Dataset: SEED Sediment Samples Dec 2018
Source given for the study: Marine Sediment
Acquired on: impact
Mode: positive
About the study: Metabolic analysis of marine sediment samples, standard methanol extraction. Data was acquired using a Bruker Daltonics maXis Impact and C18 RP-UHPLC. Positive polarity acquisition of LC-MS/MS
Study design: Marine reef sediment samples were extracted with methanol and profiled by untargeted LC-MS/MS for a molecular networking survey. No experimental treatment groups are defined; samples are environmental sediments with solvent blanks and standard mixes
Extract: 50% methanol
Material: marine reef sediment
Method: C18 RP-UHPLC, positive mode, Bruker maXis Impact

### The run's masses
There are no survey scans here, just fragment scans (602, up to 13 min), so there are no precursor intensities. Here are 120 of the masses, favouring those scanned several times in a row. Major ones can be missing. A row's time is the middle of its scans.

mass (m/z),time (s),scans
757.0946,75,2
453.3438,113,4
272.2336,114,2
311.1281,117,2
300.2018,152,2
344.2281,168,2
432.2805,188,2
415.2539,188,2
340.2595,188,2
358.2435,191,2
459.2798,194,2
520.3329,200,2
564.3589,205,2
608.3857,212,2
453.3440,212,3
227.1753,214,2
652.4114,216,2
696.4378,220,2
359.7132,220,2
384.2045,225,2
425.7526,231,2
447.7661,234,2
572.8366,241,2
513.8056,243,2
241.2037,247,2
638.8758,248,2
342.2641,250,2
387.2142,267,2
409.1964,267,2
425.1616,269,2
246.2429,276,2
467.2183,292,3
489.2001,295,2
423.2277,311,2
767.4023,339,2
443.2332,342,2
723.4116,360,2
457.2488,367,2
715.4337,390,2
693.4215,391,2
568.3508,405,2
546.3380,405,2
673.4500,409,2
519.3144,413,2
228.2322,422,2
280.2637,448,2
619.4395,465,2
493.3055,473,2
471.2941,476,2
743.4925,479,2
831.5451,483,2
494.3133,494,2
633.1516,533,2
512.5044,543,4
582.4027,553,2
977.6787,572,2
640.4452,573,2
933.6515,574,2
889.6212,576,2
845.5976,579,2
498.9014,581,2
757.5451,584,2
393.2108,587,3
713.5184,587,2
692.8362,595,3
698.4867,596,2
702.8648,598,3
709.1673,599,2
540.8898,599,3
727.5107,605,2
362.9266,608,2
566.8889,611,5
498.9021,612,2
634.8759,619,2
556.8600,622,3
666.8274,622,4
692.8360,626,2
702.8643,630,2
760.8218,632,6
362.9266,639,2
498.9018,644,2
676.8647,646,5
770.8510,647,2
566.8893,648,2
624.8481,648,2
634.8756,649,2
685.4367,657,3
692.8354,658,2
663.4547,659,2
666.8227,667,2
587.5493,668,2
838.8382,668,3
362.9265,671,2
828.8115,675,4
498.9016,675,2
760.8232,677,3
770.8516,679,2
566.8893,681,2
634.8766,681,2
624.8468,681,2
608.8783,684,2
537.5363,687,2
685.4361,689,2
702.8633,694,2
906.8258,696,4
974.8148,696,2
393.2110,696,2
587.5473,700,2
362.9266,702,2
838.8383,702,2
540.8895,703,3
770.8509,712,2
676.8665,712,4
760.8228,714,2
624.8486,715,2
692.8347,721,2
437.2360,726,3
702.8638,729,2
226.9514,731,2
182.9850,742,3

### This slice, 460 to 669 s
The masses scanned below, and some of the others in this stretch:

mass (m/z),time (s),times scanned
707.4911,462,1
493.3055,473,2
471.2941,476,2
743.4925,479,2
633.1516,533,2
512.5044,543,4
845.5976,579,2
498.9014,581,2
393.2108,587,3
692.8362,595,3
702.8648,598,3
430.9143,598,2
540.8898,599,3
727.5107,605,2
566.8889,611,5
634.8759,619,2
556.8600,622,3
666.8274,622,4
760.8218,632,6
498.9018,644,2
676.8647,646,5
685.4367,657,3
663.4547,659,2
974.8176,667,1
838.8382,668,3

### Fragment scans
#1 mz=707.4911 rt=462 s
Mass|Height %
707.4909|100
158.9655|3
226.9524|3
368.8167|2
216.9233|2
Tentative composition C35H72NaO12+. This ion alone may not settle the call.

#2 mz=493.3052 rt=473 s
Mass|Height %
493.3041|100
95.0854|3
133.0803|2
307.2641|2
Tentative composition C30H41N2O4+. This scan alone may not settle the call. Confidence 0.70.
Peaks:
493.3041: C30H41N2O4+ precursor
307.2641: C20H35O2+
95.0854: C7H11+

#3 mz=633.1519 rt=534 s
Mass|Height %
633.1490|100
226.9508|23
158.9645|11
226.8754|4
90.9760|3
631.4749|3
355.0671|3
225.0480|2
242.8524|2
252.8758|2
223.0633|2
Tentative composition C33H31Cl2N4O3S+. This scan alone may not settle the call.

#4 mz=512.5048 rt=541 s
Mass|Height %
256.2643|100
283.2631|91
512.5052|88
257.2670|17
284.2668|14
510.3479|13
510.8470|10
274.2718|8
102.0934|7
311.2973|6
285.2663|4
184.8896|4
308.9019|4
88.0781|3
Composition C32H66NO3+; not identified further. This scan alone may not settle the call. Confidence 0.96.
Peaks:
512.5052: C32H66NO3+ precursor
283.2631: C18H35O2+
256.2643: C16H34NO+

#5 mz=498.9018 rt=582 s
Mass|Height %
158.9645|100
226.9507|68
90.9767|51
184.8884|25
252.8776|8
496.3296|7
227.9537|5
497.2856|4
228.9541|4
Likely salt cluster ion. Confidence 0.96.

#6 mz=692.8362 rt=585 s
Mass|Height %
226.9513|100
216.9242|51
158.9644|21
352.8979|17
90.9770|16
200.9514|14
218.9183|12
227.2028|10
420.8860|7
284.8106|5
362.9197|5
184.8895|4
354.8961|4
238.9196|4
Likely inorganic or metal-containing ion. Confidence 0.80.

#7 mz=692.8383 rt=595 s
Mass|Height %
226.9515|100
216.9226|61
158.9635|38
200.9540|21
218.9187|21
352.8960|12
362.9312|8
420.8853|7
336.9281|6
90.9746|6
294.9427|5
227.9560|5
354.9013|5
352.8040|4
Likely inorganic or metal-containing ion. Confidence 0.80.

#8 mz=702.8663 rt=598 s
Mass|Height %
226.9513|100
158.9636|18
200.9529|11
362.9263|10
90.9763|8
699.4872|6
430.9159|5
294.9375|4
Formula candidates: C14H15BrCl2N2NaO20+ 0.66. Top candidate: [M+Na]+ of C14H15BrCl2N2O20.

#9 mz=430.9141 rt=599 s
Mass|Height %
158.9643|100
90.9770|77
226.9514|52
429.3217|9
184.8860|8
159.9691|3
Likely salt cluster ion. Confidence 0.84.

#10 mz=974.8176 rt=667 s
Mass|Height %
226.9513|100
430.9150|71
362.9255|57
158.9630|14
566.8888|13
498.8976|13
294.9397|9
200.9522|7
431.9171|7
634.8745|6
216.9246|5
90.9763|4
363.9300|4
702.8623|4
Likely salt cluster ion. Confidence 0.65.

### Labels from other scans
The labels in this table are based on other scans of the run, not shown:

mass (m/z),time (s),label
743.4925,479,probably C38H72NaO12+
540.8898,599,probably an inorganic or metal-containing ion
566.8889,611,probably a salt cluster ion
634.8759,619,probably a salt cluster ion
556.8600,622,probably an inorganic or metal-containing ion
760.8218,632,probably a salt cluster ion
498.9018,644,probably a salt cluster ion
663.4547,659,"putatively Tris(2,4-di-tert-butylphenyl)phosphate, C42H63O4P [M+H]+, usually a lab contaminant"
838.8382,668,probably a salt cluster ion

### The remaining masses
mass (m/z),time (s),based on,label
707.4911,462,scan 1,tentatively C35H72NaO12+
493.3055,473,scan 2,tentatively C30H41N2O4+
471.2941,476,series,"likely a PEG-type polymer or detergent, one of a series 44.026 Da apart in neutral mass"
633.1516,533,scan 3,tentatively C33H31Cl2N4O3S+
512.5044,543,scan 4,probably C32H66NO3+
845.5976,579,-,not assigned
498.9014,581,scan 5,probably a salt cluster ion
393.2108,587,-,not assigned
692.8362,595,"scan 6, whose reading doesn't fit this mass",not assigned
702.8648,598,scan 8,not assigned
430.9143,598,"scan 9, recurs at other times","probably a salt cluster ion (perhaps background, or a peak's tail)"
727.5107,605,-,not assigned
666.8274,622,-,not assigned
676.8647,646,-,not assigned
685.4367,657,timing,"probably [M+Na]+ of the molecule that gives 663.4547 (putatively Tris(2,4-di-tert-butylphenyl)phosphate), usually a lab contaminant"
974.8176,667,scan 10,probably a salt cluster ion

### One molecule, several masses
- At 659 s, 2 masses probably come from one molecule, putatively Tris(2,4-di-tert-butylphenyl)phosphate (C42H63O4P), usually a lab contaminant: 663.4547 [M+H]+ and 685.4367 [M+Na]+.